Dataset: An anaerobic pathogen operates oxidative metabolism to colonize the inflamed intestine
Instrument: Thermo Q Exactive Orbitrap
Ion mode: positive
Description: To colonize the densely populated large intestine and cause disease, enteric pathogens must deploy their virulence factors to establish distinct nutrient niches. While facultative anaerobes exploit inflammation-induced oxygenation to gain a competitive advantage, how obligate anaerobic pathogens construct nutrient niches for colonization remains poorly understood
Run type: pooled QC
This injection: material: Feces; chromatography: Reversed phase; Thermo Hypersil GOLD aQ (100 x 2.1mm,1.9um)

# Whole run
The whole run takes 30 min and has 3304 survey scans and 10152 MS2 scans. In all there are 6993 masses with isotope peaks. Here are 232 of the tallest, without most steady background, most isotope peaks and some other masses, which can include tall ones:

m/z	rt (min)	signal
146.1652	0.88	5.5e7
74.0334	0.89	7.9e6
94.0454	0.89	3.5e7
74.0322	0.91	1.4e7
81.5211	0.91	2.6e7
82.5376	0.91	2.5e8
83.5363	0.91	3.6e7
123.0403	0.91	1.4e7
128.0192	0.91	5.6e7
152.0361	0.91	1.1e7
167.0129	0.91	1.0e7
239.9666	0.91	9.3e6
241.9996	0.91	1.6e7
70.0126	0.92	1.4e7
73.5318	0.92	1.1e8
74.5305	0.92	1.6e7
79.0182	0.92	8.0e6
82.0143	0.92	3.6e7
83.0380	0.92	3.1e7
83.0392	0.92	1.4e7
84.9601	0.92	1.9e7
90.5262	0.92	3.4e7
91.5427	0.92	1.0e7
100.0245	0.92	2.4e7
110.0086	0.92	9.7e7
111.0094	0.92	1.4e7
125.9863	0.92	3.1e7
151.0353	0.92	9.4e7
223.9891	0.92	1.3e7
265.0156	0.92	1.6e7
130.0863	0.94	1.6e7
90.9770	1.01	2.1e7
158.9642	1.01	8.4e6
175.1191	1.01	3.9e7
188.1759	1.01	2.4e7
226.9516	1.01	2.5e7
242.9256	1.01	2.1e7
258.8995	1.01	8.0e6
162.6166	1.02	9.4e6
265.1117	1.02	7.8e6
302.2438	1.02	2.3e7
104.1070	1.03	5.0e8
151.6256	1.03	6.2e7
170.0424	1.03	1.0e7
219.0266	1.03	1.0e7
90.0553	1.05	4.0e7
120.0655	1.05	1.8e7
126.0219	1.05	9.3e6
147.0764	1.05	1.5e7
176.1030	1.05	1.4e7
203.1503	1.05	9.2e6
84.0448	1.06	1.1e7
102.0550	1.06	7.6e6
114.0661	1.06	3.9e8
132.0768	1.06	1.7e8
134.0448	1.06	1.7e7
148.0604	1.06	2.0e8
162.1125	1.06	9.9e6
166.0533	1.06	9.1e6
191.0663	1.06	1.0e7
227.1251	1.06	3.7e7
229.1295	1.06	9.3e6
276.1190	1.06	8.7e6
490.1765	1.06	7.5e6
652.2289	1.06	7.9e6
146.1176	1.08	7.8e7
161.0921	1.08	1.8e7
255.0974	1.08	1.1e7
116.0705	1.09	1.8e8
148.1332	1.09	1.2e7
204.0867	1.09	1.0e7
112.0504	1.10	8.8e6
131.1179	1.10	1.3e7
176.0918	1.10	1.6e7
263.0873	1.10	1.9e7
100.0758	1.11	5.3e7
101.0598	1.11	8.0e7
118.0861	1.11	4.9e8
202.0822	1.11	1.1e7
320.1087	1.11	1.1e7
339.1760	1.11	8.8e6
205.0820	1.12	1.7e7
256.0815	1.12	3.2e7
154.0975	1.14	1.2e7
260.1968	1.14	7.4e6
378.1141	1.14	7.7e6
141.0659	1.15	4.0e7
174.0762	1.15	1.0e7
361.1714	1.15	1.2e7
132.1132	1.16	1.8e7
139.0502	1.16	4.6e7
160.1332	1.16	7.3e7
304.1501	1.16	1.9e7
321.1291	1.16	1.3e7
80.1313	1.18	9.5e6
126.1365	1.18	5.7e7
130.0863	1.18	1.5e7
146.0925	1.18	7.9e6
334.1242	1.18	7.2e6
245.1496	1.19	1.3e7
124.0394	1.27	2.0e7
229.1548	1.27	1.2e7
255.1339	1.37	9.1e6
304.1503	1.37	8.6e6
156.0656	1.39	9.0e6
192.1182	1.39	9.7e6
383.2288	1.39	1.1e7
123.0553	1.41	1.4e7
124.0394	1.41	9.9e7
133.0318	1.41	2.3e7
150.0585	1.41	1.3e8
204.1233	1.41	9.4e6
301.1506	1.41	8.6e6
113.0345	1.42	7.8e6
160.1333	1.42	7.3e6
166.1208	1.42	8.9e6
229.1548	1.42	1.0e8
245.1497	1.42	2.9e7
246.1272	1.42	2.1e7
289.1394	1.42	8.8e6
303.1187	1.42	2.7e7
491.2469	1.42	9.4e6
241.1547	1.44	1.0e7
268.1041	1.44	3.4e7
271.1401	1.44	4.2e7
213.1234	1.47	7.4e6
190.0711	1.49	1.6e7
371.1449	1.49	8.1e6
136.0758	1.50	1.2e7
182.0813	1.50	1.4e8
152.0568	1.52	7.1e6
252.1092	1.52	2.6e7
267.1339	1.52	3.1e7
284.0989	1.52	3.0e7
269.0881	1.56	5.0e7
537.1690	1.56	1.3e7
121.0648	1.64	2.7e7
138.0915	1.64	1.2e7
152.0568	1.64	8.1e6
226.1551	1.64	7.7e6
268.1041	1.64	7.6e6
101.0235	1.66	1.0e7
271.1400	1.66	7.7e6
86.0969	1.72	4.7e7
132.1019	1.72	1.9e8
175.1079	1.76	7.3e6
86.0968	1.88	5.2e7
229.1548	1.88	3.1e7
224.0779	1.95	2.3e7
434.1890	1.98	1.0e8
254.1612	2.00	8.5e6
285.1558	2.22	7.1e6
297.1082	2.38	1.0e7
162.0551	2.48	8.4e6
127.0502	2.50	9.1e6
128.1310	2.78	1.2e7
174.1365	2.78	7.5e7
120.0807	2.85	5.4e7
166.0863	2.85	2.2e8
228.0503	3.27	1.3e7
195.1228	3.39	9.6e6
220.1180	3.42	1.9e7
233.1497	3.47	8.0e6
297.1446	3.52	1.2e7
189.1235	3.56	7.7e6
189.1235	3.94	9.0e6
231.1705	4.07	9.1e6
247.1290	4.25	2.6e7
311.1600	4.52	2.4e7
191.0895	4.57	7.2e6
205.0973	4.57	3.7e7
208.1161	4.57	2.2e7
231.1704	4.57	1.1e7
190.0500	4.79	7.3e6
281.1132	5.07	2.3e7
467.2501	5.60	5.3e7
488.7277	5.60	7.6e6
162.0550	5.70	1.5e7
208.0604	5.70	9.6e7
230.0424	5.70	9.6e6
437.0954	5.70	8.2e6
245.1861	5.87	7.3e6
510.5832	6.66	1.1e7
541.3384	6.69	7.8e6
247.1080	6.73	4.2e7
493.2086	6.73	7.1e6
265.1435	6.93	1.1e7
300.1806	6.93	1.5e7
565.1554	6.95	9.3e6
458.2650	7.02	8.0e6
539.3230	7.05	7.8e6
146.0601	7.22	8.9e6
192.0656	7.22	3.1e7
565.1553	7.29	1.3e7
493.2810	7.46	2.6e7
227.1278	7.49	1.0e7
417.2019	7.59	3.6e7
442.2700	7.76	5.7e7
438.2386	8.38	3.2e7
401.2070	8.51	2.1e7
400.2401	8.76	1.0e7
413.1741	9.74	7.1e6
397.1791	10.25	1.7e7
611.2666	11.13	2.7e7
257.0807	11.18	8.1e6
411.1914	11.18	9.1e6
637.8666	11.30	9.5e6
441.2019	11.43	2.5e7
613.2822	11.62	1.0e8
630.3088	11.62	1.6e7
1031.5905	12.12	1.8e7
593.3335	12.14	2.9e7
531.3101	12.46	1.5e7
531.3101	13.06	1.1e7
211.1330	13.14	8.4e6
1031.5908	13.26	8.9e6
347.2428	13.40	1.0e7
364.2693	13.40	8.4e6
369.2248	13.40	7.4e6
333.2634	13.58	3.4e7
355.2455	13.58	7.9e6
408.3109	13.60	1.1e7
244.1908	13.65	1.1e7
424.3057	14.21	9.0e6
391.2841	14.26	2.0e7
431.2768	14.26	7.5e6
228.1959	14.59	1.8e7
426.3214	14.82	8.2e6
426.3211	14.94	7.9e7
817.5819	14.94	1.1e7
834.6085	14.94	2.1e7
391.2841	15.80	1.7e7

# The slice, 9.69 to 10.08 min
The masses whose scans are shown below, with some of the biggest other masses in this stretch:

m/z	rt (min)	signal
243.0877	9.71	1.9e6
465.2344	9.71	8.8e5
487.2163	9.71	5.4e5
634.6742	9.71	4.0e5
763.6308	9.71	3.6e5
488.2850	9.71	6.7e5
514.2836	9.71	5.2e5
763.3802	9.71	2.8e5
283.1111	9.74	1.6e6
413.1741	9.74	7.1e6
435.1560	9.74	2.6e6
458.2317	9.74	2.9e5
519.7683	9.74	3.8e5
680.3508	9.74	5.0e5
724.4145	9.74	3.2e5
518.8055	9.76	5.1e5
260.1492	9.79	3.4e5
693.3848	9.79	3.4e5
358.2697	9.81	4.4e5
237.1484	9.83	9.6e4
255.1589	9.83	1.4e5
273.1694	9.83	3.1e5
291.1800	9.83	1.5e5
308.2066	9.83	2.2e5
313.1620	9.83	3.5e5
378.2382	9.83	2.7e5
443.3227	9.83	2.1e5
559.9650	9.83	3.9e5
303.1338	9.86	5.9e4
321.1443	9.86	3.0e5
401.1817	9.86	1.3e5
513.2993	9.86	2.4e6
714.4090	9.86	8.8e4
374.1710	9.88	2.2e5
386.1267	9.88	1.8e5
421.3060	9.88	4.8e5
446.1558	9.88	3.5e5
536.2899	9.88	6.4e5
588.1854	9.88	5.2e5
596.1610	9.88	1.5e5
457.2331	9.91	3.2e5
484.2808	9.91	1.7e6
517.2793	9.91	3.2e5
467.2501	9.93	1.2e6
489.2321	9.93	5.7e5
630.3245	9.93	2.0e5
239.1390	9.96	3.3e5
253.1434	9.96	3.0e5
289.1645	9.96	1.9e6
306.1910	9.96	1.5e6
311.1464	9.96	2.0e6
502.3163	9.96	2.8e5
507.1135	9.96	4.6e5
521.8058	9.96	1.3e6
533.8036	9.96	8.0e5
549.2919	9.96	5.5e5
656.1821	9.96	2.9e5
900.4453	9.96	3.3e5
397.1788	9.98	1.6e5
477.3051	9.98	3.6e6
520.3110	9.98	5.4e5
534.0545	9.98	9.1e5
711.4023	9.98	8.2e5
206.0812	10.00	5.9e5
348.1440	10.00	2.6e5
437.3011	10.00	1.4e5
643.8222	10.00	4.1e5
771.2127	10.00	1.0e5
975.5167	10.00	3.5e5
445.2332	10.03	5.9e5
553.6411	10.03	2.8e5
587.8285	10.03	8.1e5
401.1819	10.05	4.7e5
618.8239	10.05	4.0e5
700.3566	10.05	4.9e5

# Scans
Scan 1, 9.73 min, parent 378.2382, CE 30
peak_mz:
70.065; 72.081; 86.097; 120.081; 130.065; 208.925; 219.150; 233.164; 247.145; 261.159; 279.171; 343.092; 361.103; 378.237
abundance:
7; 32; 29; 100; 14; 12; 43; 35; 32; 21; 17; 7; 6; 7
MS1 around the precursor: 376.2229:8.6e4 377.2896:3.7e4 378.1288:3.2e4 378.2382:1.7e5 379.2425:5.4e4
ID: [M+H]+ of C20H31N3O4; a weak lead is Ile-Val-Phe, CCC(C)C(N)C(=O)NC(C(=O)NC(Cc1ccccc1)C(=O)O)C(C)C or something close to it. Confidence 0.52. Likely class: Polypeptides. A better scan would help confirm this.
Peak formulas, by exact mass: 70.065 C4H8N+; 72.081 C4H10N+; 86.097 C5H12N+; 120.081 C8H10N+; 130.065 C9H8N+; 219.150 C13H19N2O+; 233.164 C14H21N2O+; 247.145 C14H19N2O2+; 261.159 C15H21N2O2+; 279.171 C15H23N2O3+ (C5H9NO lost); 378.237 precursor
Chance of each structure for C20H31N3O4 [M+H]+: 0.40 Ile-Val-Phe, CCC(C)C(N)C(=O)NC(C(=O)NC(Cc1ccccc1)C(=O)O)C(C)C; 0.04 Leu-Val-Phe, CC(C)CC(N)C(=O)NC(C(=O)NC(Cc1ccccc1)C(=O)O)C(C)C; 0.03 Val-Ile-Phe, CCC(C)C(NC(=O)C(N)C(C)C)C(=O)NC(Cc1ccccc1)C(=O)O; 0.53 something else

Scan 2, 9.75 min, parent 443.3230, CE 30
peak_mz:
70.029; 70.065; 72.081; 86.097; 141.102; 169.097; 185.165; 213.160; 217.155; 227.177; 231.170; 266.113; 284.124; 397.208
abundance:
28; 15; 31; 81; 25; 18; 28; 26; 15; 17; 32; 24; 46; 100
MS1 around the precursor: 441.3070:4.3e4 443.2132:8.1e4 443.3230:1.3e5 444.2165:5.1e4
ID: C22H43N4O5+; most likely C22H42N4O5 as [M+H]+. No structure assigned. A better scan would help confirm this. Confidence 0.92.
Peak formulas, by exact mass: 70.029 C3H4NO+; 70.065 C4H8N+; 72.081 C4H10N+; 86.097 C5H12N+; 141.102 C7H13N2O+; 169.097 C8H13N2O2+; 185.165 C10H21N2O+; 213.160 C11H21N2O2+; 217.155 C10H21N2O3+; 227.177 C12H23N2O2+; 231.170 C11H23N2O3+

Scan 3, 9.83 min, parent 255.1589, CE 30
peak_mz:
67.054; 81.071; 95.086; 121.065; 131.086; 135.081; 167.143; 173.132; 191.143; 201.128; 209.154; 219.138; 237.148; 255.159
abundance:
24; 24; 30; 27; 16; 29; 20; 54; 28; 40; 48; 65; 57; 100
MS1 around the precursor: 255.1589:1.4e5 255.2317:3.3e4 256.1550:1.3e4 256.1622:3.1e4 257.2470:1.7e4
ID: Ion formula C14H23O4+; adduct and structure open. Possibly formed in the source. Confidence 1.00.
Peak formulas, by exact mass: 67.054 C5H7+; 81.071 C6H9+; 95.086 C7H11+; 121.065 C8H9O+; 131.086 C10H11+; 135.081 C9H11O+; 167.143 C11H19O+ (C3H4O3 lost); 173.132 C13H17+; 191.143 C13H19O+ (CH2O2 + H2O lost); 201.128 C14H17O+ (3 H2O lost); 209.154 C13H21O2+ (CH2O2 lost); 219.138 C14H19O2+ (2 H2O lost); 237.148 C14H21O3+ (H2O lost); 255.159 precursor

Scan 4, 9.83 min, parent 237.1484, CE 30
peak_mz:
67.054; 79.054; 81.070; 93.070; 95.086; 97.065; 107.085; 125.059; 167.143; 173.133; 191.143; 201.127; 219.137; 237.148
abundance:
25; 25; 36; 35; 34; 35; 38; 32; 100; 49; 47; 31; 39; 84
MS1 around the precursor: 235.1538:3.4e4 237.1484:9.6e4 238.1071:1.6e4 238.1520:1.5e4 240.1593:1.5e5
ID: Elutes with scan 3, whose fragments include this mass, so it may be a piece formed before the scan. From this scan alone: Ion formula C14H21O3+; adduct and structure open. Possibly formed in the source. Confidence 1.00.
Peak formulas, by exact mass: 67.054 C5H7+; 79.054 C6H7+; 81.070 C6H9+; 93.070 C7H9+; 95.086 C7H11+; 97.065 C6H9O+; 107.085 C8H11+; 125.059 C7H9O2+; 167.143 C11H19O+ (C3H2O2 lost); 173.133 C13H17+ (CH2O2 + H2O lost); 191.143 C13H19O+ (CH2O2 lost); 201.127 C14H17O+ (2 H2O lost); 237.148 precursor

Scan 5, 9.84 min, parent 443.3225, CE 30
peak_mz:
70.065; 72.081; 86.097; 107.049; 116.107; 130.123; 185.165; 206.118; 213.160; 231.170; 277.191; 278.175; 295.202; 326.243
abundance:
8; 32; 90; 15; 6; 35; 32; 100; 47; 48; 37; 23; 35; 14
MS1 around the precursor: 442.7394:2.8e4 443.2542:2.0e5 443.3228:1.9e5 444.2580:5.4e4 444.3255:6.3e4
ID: C22H43N4O5+; most likely C22H42N4O5 as [M+H]+. No structure assigned. Confidence 0.97.
Peak formulas, by exact mass: 70.065 C4H8N+; 72.081 C4H10N+; 86.097 C5H12N+; 107.049 C7H7O+; 116.107 C6H14NO+; 130.123 C7H16NO+; 185.165 C10H21N2O+; 206.118 C12H16NO2+; 213.160 C11H21N2O2+; 231.170 C11H23N2O3+; 295.202 C16H27N2O3+

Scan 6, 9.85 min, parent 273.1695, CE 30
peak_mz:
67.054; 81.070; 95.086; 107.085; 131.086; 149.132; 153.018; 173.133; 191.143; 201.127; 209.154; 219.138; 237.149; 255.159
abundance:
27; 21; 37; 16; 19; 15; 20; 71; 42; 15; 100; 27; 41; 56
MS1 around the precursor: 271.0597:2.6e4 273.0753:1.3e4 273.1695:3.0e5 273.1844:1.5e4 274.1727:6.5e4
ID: Ion formula C14H25O5+; adduct and structure open. Confidence 1.00.
Peak formulas, by exact mass: 67.054 C5H7+; 81.070 C6H9+; 95.086 C7H11+; 107.085 C8H11+; 131.086 C10H11+; 149.132 C11H17+; 173.133 C13H17+; 191.143 C13H19O+; 201.127 C14H17O+; 209.154 C13H21O2+ (CH2O2 + H2O lost); 219.138 C14H19O2+ (3 H2O lost); 237.149 C14H21O3+ (2 H2O lost); 255.159 C14H23O4+ (H2O lost)

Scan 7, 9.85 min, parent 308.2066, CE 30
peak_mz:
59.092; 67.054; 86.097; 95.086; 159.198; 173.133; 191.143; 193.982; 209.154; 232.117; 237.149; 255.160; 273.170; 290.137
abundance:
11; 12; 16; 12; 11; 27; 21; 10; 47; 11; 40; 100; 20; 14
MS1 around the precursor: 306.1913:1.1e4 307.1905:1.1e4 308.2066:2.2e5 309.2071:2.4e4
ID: Ion formula C14H30NO6+; adduct and structure open. Confidence 1.00.
Peak formulas, by exact mass: 67.054 C5H7+; 95.086 C7H11+; 173.133 C13H17+; 191.143 C13H19O+; 209.154 C13H21O2+; 237.149 C14H21O3+; 255.160 C14H23O4+ (2 H2O + NH3 lost); 273.170 C14H25O5+ (H2O + NH3 lost)

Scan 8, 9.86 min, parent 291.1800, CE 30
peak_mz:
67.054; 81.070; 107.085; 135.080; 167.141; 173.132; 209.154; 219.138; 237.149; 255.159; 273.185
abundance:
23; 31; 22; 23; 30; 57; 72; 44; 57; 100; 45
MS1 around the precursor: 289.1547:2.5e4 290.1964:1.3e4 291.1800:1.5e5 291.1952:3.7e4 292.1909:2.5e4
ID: C14H27O6+; most likely C14H26O6 as [M+H]+. No structure assigned. Confidence 0.96.
Peak formulas, by exact mass: 67.054 C5H7+; 81.070 C6H9+; 107.085 C8H11+; 135.080 C9H11O+; 173.132 C13H17+; 209.154 C13H21O2+; 219.138 C14H19O2+; 237.149 C14H21O3+ (3 H2O lost); 255.159 C14H23O4+ (2 H2O lost)

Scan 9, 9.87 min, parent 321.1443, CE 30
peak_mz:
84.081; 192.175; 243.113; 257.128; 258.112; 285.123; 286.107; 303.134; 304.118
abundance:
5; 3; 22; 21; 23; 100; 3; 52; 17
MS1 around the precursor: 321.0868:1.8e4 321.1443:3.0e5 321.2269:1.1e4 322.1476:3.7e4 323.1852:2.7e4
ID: C16H21N2O5+; most likely C16H20N2O5 as [M+H]+. No structure assigned. Confidence 0.88.
Peak formulas, by exact mass: 84.081 C5H10N+; 243.113 C14H15N2O2+ (C2H6O3 lost); 257.128 C15H17N2O2+ (CH2O2 + H2O lost); 258.112 C15H16NO3+ (CH5NO2 lost); 285.123 C16H17N2O3+ (2 H2O lost); 303.134 C16H19N2O4+ (H2O lost); 304.118 C16H18NO5+ (NH3 lost)

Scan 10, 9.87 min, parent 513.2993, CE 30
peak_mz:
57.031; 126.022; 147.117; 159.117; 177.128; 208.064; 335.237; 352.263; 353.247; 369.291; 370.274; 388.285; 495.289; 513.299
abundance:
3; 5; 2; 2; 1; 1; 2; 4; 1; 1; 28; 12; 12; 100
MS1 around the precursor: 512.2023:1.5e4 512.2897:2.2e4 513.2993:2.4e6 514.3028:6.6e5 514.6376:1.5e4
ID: C26H45N2O6S+; most likely C26H44N2O6S as [M+H]+. No structure assigned. Confidence 0.79. Likely class: Steroids and steroid derivatives.
Peak formulas, by exact mass: 126.022 C2H8NO3S+; 147.117 C11H15+; 159.117 C12H15+; 177.128 C12H17O+; 208.064 C7H14NO4S+; 352.263 C24H34NO+; 369.291 C24H37N2O+; 370.274 C24H36NO2+; 388.285 C24H38NO3+; 495.289 C26H43N2O5S+ (H2O lost); 513.299 precursor

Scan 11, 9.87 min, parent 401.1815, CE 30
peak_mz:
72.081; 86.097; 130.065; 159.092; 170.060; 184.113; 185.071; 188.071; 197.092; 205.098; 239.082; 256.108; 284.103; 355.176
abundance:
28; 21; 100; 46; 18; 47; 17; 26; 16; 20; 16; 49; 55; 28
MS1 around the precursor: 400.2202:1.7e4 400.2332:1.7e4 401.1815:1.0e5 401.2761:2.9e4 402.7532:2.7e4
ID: C20H25N4O5+; most likely C20H24N4O5 as [M+H]+. No structure assigned. Confidence 0.82.
Peak formulas, by exact mass: 72.081 C4H10N+; 86.097 C5H12N+; 130.065 C9H8N+; 159.092 C10H11N2+; 170.060 C11H8NO+; 184.113 C13H14N+; 185.071 C11H9N2O+; 188.071 C11H10NO2+; 197.092 C9H13N2O3+; 205.098 C11H13N2O2+; 239.082 C14H11N2O2+; 256.108 C14H14N3O2+; 284.103 C15H14N3O3+; 355.176 C19H23N4O3+ (CH2O2 lost)

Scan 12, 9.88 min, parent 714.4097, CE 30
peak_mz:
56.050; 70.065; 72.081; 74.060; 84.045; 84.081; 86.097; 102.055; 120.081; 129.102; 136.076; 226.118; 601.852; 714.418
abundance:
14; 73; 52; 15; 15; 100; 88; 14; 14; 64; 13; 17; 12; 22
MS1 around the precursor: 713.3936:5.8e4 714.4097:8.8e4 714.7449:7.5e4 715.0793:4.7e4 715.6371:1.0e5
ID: Small ions: 136.076 C8H10NO+, 129.102 C6H13N2O+, 120.081 C8H10N+, 102.055 C4H8NO2+, 86.097 C5H12N+, 84.081 C5H10N+, 74.060 C3H8NO+, 72.081 C4H10N+, 70.065 C4H8N+, 56.050 C3H6N+. Commonly read as 86.097 (leucine or isoleucine immonium), 84.081 (lysine or pipecolate immonium), 70.065 (proline immonium), though other structures fit. The spectrum may be mixed.

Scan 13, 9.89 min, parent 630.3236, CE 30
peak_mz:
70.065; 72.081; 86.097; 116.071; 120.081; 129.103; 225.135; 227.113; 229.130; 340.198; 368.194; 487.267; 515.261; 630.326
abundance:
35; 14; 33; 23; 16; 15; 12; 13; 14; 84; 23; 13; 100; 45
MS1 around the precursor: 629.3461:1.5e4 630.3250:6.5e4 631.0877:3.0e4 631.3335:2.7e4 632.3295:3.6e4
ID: Small ions: 129.103 C6H13N2O+, 120.081 C8H10N+, 116.071 C5H10NO2+, 86.097 C5H12N+, 72.081 C4H10N+, 70.065 C4H8N+. Commonly read as 120.081 (phenylalanine immonium), 86.097 (leucine or isoleucine immonium), 70.065 (proline immonium), though other structures fit.

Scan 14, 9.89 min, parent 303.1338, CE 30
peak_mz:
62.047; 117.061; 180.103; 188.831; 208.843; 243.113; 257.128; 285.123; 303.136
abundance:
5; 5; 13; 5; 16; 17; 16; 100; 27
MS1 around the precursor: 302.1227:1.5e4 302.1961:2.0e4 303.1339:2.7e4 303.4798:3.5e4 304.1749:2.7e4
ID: Elutes with scan 9, and the two masses fit one molecule, C16H20N2O5, as [M+H]+ there and [M+H-H2O]+ here. The ion is then C16H19N2O4+.
Peak formulas, by exact mass: 180.103 C10H14NO2+; 243.113 C14H15N2O2+ (C2H4O2 lost); 257.128 C15H17N2O2+ (CH2O2 lost); 285.123 C16H17N2O3+ (H2O lost); 303.136 precursor

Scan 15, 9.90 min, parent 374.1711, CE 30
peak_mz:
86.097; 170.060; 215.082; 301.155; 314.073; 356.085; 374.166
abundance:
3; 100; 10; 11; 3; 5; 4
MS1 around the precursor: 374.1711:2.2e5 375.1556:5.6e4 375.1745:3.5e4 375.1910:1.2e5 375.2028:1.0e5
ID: C19H24N3O5+; most likely C19H23N3O5 as [M+H]+. No structure assigned. Confidence 0.72.
Peak formulas, by exact mass: 170.060 C11H8NO+; 215.082 C12H11N2O2+; 301.155 C17H21N2O3+ (C2H3NO2 lost)

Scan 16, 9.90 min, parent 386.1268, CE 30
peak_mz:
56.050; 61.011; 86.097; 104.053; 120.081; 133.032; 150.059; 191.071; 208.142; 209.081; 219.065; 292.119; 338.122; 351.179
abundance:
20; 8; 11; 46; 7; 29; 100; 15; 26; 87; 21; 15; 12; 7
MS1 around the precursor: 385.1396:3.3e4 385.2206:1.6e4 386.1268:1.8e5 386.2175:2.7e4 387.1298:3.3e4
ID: C17H24NO7S+; most likely C17H23NO7S as [M+H]+. No structure assigned. Confidence 0.95.
Peak formulas, by exact mass: 56.050 C3H6N+; 61.011 C2H5S+; 86.097 C5H12N+; 104.053 C4H10NS+; 120.081 C8H10N+; 133.032 C5H9O2S+; 150.059 C5H12NO2S+; 191.071 C11H11O3+; 209.081 C11H13O4+; 219.065 C12H11O4+

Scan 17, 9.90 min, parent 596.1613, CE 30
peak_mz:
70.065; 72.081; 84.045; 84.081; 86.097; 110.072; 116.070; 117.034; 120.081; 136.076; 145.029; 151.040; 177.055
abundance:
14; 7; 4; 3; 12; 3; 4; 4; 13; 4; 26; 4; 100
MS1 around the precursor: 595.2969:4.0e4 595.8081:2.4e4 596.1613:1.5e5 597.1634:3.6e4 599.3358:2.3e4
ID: Ion formula C26H30NO15+; adduct and structure open. Confidence 0.96.
Peak formulas, by exact mass: 145.029 C9H5O2+; 177.055 C10H9O3+

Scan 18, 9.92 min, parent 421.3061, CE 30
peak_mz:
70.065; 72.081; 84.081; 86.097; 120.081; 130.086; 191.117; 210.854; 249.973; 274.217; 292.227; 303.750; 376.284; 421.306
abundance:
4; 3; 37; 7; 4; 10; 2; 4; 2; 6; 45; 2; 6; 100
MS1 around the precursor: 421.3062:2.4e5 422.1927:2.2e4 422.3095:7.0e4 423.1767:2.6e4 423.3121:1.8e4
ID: Best ion formula, uncertain: C24H41N2O4+. Confidence 0.73.
Peak formulas, by exact mass: 70.065 C4H8N+; 72.081 C4H10N+; 84.081 C5H10N+; 86.097 C5H12N+; 120.081 C8H10N+; 130.086 C6H12NO2+; 191.117 C11H15N2O+; 274.217 C18H28NO+; 292.227 C18H30NO2+; 376.284 C23H38NO3+ (CH3NO lost); 421.306 precursor

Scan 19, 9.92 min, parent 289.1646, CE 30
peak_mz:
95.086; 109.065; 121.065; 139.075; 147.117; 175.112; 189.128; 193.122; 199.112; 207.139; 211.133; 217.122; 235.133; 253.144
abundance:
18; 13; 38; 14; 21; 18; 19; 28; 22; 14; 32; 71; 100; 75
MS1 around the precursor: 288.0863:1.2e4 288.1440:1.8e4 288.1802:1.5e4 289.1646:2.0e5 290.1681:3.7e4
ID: C14H25O6+; most likely C14H24O6 as [M+H]+. No structure assigned. Confidence 0.99.
Peak formulas, by exact mass: 95.086 C7H11+; 109.065 C7H9O+; 121.065 C8H9O+; 139.075 C8H11O2+; 147.117 C11H15+; 175.112 C12H15O+; 189.128 C13H17O+; 193.122 C12H17O2+; 199.112 C14H15O+; 207.139 C13H19O2+; 211.133 C12H19O3+ (C2H6O3 lost); 217.122 C14H17O2+; 235.133 C14H19O3+ (3 H2O lost); 253.144 C14H21O4+ (2 H2O lost)
Chance of each structure for C14H24O6 [M+H]+: 0.30 3,10-dihydroxy-4,9-dimethyldodec-6-enedioic acid, CC(CC=CCC(C)C(O)CC(=O)O)C(O)CC(=O)O; 0.70 something else

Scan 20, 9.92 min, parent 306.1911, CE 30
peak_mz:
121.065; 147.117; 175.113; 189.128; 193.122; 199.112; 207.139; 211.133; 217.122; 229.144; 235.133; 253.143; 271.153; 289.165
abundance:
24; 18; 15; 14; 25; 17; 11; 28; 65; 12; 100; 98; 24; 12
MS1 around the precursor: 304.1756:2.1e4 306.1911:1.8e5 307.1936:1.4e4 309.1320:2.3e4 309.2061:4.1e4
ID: Comes out with scan 19, and together they fit one molecule, C14H24O6, as [M+H]+ there and [M+NH4]+ here. That would make the ion C14H28NO6+.
Peak formulas, by exact mass: 121.065 C8H9O+; 147.117 C11H15+; 175.113 C12H15O+; 189.128 C13H17O+; 193.122 C12H17O2+; 207.139 C13H19O2+; 211.133 C12H19O3+; 217.122 C14H17O2+; 229.144 C12H21O4+ (C2H7NO2 lost); 235.133 C14H19O3+; 253.143 C14H21O4+ (2 H2O + NH3 lost); 271.153 C14H23O5+ (H2O + NH3 lost); 289.165 C14H25O6+ (NH3 lost)
Chance of each structure for C14H24O6 [M+NH4]+: 0.35 3,10-dihydroxy-4,9-dimethyldodec-6-enedioic acid, CC(CC=CCC(C)C(O)CC(=O)O)C(O)CC(=O)O; 0.65 something else

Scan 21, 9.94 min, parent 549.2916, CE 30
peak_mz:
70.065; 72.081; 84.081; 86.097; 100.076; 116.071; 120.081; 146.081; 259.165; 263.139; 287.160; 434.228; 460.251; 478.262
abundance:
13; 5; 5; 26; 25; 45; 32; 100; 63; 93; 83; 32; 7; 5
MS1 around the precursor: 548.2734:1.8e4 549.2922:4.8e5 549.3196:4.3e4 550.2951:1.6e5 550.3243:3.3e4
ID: C27H41N4O8+; most likely C27H40N4O8 as [M+H]+. No structure assigned. Confidence 0.97.
Peak formulas, by exact mass: 70.065 C4H8N+; 72.081 C4H10N+; 84.081 C5H10N+; 86.097 C5H12N+; 100.076 C5H10NO+; 116.071 C5H10NO2+; 120.081 C8H10N+; 146.081 C6H12NO3+; 259.165 C12H23N2O4+; 263.139 C14H19N2O3+; 287.160 C13H23N2O5+; 434.228 C22H32N3O6+

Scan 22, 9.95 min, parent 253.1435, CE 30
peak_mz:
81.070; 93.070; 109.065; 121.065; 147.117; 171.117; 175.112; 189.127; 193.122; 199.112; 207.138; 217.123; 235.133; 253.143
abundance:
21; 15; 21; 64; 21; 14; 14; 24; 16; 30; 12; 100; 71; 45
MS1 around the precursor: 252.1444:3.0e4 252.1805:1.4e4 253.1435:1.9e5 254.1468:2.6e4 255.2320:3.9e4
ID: Appears at about the same time as scan 19, and the two masses fit one molecule, C14H24O6, as [M+H]+ there and [M+H-2H2O]+ here. So this ion is probably C14H21O4+.
Peak formulas, by exact mass: 81.070 C6H9+; 93.070 C7H9+; 109.065 C7H9O+; 121.065 C8H9O+; 147.117 C11H15+; 171.117 C13H15+; 175.112 C12H15O+ (C2H6O3 lost); 189.127 C13H17O+ (CH2O2 + H2O lost); 193.122 C12H17O2+ (C2H4O2 lost); 199.112 C14H15O+ (3 H2O lost); 207.138 C13H19O2+ (CH2O2 lost); 217.123 C14H17O2+ (2 H2O lost); 235.133 C14H19O3+ (H2O lost); 253.143 precursor

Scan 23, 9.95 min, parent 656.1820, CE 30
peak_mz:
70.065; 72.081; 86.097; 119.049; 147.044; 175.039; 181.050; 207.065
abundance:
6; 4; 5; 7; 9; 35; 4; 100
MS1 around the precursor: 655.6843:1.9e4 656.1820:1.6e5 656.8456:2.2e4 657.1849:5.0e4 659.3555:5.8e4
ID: Ion formula C28H34NO17+; adduct and structure open. Confidence 0.96. Likely class: Organooxygen compounds.
Peak formulas, by exact mass: 119.049 C8H7O+; 147.044 C9H7O2+; 175.039 C10H7O3+; 181.050 C9H9O4+; 207.065 C11H11O4+

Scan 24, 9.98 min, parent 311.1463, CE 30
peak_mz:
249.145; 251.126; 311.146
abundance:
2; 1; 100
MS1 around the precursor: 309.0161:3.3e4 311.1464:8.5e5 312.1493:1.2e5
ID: Appears at about the same time as scan 19, and together they fit one molecule, C14H24O6, as [M+H]+ there and [M+Na]+ here. The ion is then C14H24NaO6+.
Peak formulas, by exact mass: 249.145 C13H22NaO3+ (CH2O3 lost); 251.126 C12H20NaO4+ (C2H4O2 lost); 311.146 precursor

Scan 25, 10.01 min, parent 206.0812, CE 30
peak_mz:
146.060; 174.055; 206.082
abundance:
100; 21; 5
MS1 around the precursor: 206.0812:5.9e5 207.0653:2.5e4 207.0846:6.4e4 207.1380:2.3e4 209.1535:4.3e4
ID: C11H12NO3+; most likely C11H11NO3 as [M+H]+. No structure assigned. Confidence 0.98.
Peak formulas, by exact mass: 146.060 C9H8NO+ (C2H4O2 lost); 174.055 C10H8NO2+ (CH4O lost); 206.082 precursor
Chance of each structure for C11H11NO3 [M+H]+: 0.40 Methyl oxindole-3-acetate, COC(=O)CC1C(=O)Nc2ccccc21; 0.60 something else

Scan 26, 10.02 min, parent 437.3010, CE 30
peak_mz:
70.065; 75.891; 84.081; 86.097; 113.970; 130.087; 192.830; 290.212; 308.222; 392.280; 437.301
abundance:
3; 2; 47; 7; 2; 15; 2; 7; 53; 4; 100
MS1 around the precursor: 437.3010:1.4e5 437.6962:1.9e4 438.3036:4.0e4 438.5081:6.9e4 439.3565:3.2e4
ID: Level 4: C24H40N2O5 | [M+H]+.
Peak formulas, by exact mass: 70.065 C4H8N+; 84.081 C5H10N+; 86.097 C5H12N+; 130.087 C6H12NO2+; 290.212 C18H28NO2+; 308.222 C18H30NO3+; 392.280 C23H38NO4+ (CH3NO lost); 437.301 precursor

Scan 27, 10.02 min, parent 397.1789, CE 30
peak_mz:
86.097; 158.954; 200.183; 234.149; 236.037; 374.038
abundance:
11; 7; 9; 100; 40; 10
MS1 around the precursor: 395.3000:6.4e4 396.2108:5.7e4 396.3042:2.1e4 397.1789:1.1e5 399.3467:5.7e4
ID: Tentative formulas, best first: C19H29N2O5S+ 0.43. Small ions: 86.097 C5H12N+.

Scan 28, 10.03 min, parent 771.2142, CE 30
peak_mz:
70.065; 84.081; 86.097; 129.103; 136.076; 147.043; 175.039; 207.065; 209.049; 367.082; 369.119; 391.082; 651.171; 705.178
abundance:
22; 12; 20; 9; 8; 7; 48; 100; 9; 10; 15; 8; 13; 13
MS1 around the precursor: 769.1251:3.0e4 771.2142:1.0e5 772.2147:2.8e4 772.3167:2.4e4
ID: Small ions: 136.076 C8H10NO+, 129.103 C6H13N2O+, 86.097 C5H12N+, 84.081 C5H10N+, 70.065 C4H8N+. Commonly read as 86.097 (leucine or isoleucine immonium), 70.065 (proline immonium), though other structures fit.

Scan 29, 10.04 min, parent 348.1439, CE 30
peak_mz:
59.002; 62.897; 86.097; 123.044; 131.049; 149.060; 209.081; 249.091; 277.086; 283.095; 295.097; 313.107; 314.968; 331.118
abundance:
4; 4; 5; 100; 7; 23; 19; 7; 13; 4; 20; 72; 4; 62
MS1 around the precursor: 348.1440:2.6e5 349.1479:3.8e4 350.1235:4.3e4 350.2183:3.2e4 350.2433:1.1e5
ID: C18H22NO6+; most likely C18H18O6 as [M+NH4]+. No structure assigned. Confidence 0.99.
Peak formulas, by exact mass: 123.044 C7H7O2+; 131.049 C9H7O+; 149.060 C9H9O2+; 209.081 C11H13O4+; 249.091 C17H13O2+; 277.086 C18H13O3+; 295.097 C18H15O4+ (2 H2O + NH3 lost); 313.107 C18H17O5+ (H2O + NH3 lost); 331.118 C18H19O6+ (NH3 lost)
Chance of each structure for C18H18O6 [M+NH4]+: 0.48 3,4-bis[(3,4-dihydroxyphenyl)methyl]oxolan-2-one, O=C1OCC(Cc2ccc(O)c(O)c2)C1Cc1ccc(O)c(O)c1; 0.05 4,4-bis[(3,4-dihydroxyphenyl)methyl]oxolan-2-one, O=C1CC(Cc2ccc(O)c(O)c2)(Cc2ccc(O)c(O)c2)CO1; 0.47 something else

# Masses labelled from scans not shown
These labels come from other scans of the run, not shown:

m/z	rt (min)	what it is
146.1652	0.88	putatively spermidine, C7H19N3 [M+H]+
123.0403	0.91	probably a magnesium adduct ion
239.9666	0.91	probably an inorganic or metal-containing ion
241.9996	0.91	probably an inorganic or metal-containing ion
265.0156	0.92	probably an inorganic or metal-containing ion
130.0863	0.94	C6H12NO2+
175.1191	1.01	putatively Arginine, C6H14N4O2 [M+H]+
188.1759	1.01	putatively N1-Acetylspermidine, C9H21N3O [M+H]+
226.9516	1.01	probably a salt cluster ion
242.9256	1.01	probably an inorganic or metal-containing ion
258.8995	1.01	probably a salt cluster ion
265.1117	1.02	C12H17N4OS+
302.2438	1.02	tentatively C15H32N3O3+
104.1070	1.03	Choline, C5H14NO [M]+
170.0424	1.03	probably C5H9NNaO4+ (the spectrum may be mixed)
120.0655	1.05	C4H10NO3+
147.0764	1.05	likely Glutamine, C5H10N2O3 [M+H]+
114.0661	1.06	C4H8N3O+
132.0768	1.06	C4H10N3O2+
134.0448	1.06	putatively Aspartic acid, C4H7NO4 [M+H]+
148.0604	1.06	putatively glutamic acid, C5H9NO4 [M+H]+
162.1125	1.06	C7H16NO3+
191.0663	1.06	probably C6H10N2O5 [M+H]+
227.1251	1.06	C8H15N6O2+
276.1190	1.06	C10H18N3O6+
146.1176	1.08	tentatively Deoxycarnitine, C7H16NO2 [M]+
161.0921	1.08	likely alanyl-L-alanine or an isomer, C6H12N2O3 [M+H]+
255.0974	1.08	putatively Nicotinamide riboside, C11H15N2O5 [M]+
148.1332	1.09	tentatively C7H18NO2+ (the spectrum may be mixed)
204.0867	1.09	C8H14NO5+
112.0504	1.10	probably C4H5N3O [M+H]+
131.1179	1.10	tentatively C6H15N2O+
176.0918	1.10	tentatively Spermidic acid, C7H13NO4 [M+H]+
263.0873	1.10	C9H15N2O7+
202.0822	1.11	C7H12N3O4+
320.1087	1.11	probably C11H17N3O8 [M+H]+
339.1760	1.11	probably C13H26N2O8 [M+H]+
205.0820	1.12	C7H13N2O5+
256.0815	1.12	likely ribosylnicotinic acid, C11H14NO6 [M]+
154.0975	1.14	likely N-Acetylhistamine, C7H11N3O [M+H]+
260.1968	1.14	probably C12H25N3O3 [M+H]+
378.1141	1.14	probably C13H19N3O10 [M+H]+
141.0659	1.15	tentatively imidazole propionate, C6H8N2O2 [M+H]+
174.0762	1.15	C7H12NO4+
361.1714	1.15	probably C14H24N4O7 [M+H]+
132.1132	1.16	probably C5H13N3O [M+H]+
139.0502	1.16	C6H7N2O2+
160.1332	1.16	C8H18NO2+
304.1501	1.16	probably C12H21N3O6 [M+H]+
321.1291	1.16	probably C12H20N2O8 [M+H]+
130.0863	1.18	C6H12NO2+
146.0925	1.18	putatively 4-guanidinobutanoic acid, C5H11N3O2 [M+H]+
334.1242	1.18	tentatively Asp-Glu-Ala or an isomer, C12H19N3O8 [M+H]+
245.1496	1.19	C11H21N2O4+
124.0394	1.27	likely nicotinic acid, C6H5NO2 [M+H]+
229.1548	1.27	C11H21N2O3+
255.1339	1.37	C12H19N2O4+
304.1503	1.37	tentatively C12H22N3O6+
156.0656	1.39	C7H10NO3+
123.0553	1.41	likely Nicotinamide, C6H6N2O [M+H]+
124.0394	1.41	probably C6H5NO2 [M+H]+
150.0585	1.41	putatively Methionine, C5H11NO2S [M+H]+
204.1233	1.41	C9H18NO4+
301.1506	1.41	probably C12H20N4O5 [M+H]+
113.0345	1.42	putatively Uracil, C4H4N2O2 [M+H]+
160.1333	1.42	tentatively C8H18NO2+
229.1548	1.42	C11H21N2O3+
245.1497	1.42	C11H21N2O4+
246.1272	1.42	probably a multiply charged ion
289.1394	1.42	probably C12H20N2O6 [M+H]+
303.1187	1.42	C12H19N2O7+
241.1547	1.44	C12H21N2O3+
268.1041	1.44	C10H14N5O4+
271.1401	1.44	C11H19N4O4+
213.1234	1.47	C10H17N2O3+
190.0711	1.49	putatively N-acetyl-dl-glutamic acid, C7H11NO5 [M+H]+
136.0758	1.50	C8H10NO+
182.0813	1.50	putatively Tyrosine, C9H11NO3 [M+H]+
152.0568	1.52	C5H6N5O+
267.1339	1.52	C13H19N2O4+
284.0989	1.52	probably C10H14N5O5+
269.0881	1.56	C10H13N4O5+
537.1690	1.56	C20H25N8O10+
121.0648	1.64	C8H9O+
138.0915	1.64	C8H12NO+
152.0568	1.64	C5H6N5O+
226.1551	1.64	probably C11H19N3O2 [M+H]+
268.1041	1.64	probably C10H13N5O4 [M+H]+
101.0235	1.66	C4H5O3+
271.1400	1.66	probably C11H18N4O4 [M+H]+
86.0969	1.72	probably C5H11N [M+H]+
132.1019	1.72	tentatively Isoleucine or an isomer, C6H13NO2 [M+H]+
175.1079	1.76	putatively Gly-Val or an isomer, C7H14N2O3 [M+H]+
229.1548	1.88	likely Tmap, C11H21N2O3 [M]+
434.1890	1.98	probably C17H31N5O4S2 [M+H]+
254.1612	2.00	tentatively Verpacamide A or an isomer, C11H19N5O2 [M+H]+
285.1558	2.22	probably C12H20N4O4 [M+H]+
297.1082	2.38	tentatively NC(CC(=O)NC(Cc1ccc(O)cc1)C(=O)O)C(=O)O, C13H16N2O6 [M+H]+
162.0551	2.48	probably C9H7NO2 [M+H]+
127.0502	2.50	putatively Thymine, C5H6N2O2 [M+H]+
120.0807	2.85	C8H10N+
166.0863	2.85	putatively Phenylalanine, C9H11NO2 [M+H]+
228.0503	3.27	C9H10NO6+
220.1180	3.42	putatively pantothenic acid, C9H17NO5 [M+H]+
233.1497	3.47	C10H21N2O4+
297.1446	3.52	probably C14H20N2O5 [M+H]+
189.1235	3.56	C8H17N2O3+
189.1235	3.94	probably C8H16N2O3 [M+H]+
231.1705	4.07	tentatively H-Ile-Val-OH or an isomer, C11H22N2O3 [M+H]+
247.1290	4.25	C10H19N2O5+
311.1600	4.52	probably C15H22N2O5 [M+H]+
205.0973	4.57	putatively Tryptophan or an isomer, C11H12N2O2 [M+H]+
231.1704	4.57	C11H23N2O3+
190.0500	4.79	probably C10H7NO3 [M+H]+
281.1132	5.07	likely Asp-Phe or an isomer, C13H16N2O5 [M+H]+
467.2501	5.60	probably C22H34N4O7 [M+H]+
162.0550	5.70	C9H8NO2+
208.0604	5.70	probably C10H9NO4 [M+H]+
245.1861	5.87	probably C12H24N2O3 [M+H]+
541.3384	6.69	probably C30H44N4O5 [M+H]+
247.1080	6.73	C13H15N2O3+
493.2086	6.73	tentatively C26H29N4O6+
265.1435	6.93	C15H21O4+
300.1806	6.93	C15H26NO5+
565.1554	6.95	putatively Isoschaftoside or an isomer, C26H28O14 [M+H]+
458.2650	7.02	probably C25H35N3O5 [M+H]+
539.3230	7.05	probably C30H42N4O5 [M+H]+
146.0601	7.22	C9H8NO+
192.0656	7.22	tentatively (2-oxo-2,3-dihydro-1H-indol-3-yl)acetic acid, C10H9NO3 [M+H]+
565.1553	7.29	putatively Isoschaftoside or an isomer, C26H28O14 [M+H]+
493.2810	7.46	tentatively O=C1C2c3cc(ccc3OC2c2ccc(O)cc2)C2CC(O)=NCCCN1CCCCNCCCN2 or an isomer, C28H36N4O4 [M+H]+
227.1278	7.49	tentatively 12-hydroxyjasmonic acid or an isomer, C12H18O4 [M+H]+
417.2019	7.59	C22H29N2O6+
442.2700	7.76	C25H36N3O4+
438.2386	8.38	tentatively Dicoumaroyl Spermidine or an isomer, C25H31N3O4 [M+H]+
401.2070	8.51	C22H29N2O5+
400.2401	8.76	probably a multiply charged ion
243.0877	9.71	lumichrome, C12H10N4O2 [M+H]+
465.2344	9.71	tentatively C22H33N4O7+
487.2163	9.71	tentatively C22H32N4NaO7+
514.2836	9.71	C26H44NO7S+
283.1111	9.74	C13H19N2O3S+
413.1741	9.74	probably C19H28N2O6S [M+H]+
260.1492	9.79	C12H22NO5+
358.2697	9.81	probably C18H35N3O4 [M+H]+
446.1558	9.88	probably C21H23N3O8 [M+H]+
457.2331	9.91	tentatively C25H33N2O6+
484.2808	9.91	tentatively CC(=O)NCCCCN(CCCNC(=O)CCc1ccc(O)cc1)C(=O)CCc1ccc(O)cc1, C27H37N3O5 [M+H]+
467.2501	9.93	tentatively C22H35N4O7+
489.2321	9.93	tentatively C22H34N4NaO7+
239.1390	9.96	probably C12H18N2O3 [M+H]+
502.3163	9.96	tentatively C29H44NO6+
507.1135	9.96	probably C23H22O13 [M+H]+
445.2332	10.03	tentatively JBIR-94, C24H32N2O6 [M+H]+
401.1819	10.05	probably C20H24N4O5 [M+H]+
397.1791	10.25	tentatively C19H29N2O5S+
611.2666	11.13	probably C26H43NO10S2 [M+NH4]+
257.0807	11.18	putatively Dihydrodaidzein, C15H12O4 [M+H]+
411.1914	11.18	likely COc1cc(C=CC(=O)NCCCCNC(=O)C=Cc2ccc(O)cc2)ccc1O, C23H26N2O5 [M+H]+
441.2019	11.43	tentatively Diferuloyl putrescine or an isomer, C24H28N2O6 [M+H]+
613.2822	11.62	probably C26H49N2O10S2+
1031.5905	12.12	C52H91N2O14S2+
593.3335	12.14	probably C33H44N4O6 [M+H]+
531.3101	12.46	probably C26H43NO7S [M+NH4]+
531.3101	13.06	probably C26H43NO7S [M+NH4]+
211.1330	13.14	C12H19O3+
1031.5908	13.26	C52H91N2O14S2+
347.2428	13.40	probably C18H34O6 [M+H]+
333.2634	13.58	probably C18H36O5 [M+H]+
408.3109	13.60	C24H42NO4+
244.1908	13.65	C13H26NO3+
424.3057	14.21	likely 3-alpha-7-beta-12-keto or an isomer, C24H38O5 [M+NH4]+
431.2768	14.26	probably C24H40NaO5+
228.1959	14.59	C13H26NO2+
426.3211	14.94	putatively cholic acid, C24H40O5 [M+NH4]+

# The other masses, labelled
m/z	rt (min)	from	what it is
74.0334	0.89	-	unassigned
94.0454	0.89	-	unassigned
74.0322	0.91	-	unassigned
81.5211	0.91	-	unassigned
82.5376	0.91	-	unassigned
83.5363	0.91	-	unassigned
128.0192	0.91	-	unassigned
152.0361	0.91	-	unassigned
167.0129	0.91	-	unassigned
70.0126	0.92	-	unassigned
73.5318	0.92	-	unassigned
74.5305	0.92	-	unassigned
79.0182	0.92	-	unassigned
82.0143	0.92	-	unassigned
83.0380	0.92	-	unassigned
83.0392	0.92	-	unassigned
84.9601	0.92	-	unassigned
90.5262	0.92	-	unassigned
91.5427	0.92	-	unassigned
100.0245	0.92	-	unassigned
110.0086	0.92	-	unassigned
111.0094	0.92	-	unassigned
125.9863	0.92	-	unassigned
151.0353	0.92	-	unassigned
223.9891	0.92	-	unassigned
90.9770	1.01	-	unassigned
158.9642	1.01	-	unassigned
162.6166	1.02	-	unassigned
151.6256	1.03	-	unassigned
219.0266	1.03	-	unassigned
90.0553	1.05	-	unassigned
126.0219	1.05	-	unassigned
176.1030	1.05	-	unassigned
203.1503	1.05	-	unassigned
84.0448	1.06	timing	probably [M+H-2H2O]+ of the molecule that gives 120.0655 (C4H9NO3)
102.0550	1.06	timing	probably [M+H-H2O]+ of the molecule that gives 120.0655 (C4H9NO3)
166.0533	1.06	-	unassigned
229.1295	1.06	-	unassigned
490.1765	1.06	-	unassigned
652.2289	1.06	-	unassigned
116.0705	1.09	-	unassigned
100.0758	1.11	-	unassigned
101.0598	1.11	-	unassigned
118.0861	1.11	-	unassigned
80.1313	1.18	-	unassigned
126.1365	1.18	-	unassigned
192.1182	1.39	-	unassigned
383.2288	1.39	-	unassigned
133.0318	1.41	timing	probably [M+H-NH3]+ of the molecule that gives 150.0585 (putatively Methionine)
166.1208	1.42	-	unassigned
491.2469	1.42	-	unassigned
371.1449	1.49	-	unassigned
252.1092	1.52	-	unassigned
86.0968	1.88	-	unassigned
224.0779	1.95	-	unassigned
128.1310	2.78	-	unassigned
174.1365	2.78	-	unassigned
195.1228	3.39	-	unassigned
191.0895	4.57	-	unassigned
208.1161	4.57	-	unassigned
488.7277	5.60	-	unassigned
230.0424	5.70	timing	probably [M+Na]+ of the molecule that gives 208.0604 (C10H9NO4)
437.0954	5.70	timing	probably [2M+Na]+ of the molecule that gives 208.0604 (C10H9NO4)
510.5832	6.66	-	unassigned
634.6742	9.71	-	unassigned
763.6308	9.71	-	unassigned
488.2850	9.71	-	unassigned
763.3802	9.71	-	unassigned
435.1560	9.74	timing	probably [M+Na]+ of the molecule that gives 413.1741 (C19H28N2O6S)
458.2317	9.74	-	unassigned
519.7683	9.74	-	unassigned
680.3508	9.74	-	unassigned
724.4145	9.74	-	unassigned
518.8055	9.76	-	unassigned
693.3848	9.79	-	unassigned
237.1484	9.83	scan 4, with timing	C14H21O3+, probably an in-source fragment of the molecule that gives 291.1800 (C14H26O6)
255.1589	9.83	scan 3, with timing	C14H23O4+, probably an in-source fragment of the molecule that gives 291.1800 (C14H26O6)
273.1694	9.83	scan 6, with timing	probably [M+H-H2O]+ of the molecule that gives 308.2066 (C14H26O6)
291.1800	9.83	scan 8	probably C14H26O6 [M+H]+
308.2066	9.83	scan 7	C14H30NO6+, which with 273.1694 fits [M+NH4]+ of C14H26O6
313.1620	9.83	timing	probably [M+Na]+ of the molecule that gives 291.1800 (C14H26O6)
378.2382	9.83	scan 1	tentatively Ile-Val-Phe or an isomer, C20H31N3O4 [M+H]+
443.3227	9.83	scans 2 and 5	probably C22H42N4O5 [M+H]+
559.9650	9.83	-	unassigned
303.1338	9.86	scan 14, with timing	probably [M+H-H2O]+ of the molecule that gives 321.1443 (C16H20N2O5)
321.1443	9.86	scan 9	probably C16H20N2O5 [M+H]+
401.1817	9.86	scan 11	probably C20H24N4O5 [M+H]+
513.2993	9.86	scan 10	probably C26H44N2O6S [M+H]+
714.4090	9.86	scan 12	unassigned
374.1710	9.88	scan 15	probably C19H23N3O5 [M+H]+
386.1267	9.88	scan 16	probably C17H23NO7S [M+H]+
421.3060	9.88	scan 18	tentatively C24H41N2O4+
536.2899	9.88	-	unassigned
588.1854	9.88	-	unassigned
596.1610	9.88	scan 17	C26H30NO15+
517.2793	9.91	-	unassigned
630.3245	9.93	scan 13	unassigned
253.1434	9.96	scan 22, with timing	probably [M+H-2H2O]+ of the molecule that gives 289.1645 (C14H24O6)
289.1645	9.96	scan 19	probably C14H24O6 [M+H]+
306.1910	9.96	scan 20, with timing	probably [M+NH4]+ of the molecule that gives 289.1645 (C14H24O6)
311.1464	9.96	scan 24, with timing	probably [M+Na]+ of the molecule that gives 289.1645 (C14H24O6)
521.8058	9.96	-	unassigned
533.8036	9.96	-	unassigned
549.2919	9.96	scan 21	probably C27H40N4O8 [M+H]+
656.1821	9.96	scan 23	C28H34NO17+
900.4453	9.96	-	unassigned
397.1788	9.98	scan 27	unassigned
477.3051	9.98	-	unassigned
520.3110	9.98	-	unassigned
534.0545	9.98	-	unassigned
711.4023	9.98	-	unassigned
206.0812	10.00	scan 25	probably C11H11NO3 [M+H]+
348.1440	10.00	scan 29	probably C18H18O6 [M+NH4]+
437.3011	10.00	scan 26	probably C24H40N2O5 [M+H]+
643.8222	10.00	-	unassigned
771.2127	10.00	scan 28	unassigned
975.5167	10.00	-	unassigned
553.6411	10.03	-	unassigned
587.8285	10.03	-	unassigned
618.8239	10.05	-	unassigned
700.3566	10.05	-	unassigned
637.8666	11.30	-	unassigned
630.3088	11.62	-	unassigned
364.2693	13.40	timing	probably [M+NH4]+ of the molecule that gives 347.2428 (C18H34O6)
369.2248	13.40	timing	probably [M+Na]+ of the molecule that gives 347.2428 (C18H34O6)
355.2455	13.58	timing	probably [M+Na]+ of the molecule that gives 333.2634 (C18H36O5)
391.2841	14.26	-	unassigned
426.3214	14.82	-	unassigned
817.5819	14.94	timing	probably [2M+H]+ of the molecule that gives 426.3211 (putatively cholic acid)
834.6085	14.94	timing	probably [2M+NH4]+ of the molecule that gives 426.3211 (putatively cholic acid)
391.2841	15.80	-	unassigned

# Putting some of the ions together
- At 1.05 min, 3 masses probably come from one molecule, C4H9NO3: 120.0655 [M+H]+, 102.0550 [M+H-H2O]+ and 84.0448 [M+H-2H2O]+.
- At 1.41 min, 2 masses probably come from one molecule, putatively Methionine (C5H11NO2S): 150.0585 [M+H]+ and 133.0318 [M+H-NH3]+.
- At 5.70 min, 3 masses probably come from one molecule, C10H9NO4: 208.0604 [M+H]+, 230.0424 [M+Na]+ and 437.0954 [2M+Na]+.
- At 9.74 min, 2 masses probably come from one molecule, C19H28N2O6S: 413.1741 [M+H]+ and 435.1560 [M+Na]+.
- At 9.83 min, 4 masses probably come from one molecule, C14H26O6: 291.1800 [M+H]+, 313.1620 [M+Na]+, 237.1484 fragment and 255.1589 fragment.
- At 9.83 min, 2 masses probably come from one molecule, C14H26O6: 308.2066 [M+NH4]+ and 273.1694 [M+H-H2O]+.
- At 9.86 min, 2 masses probably come from one molecule, C16H20N2O5: 321.1443 [M+H]+ and 303.1338 [M+H-H2O]+.
- At 9.96 min, 4 masses probably come from one molecule, C14H24O6: 289.1645 [M+H]+, 311.1464 [M+Na]+, 306.1910 [M+NH4]+ and 253.1434 [M+H-2H2O]+.
- At 13.40 min, 3 masses probably come from one molecule, C18H34O6: 347.2428 [M+H]+, 369.2248 [M+Na]+ and 364.2693 [M+NH4]+.
- At 13.58 min, 2 masses probably come from one molecule, C18H36O5: 333.2634 [M+H]+ and 355.2455 [M+Na]+.
- At 14.94 min, 3 masses probably come from one molecule, putatively cholic acid (C24H40O5): 426.3211 [M+NH4]+, 817.5819 [2M+H]+ and 834.6085 [2M+NH4]+.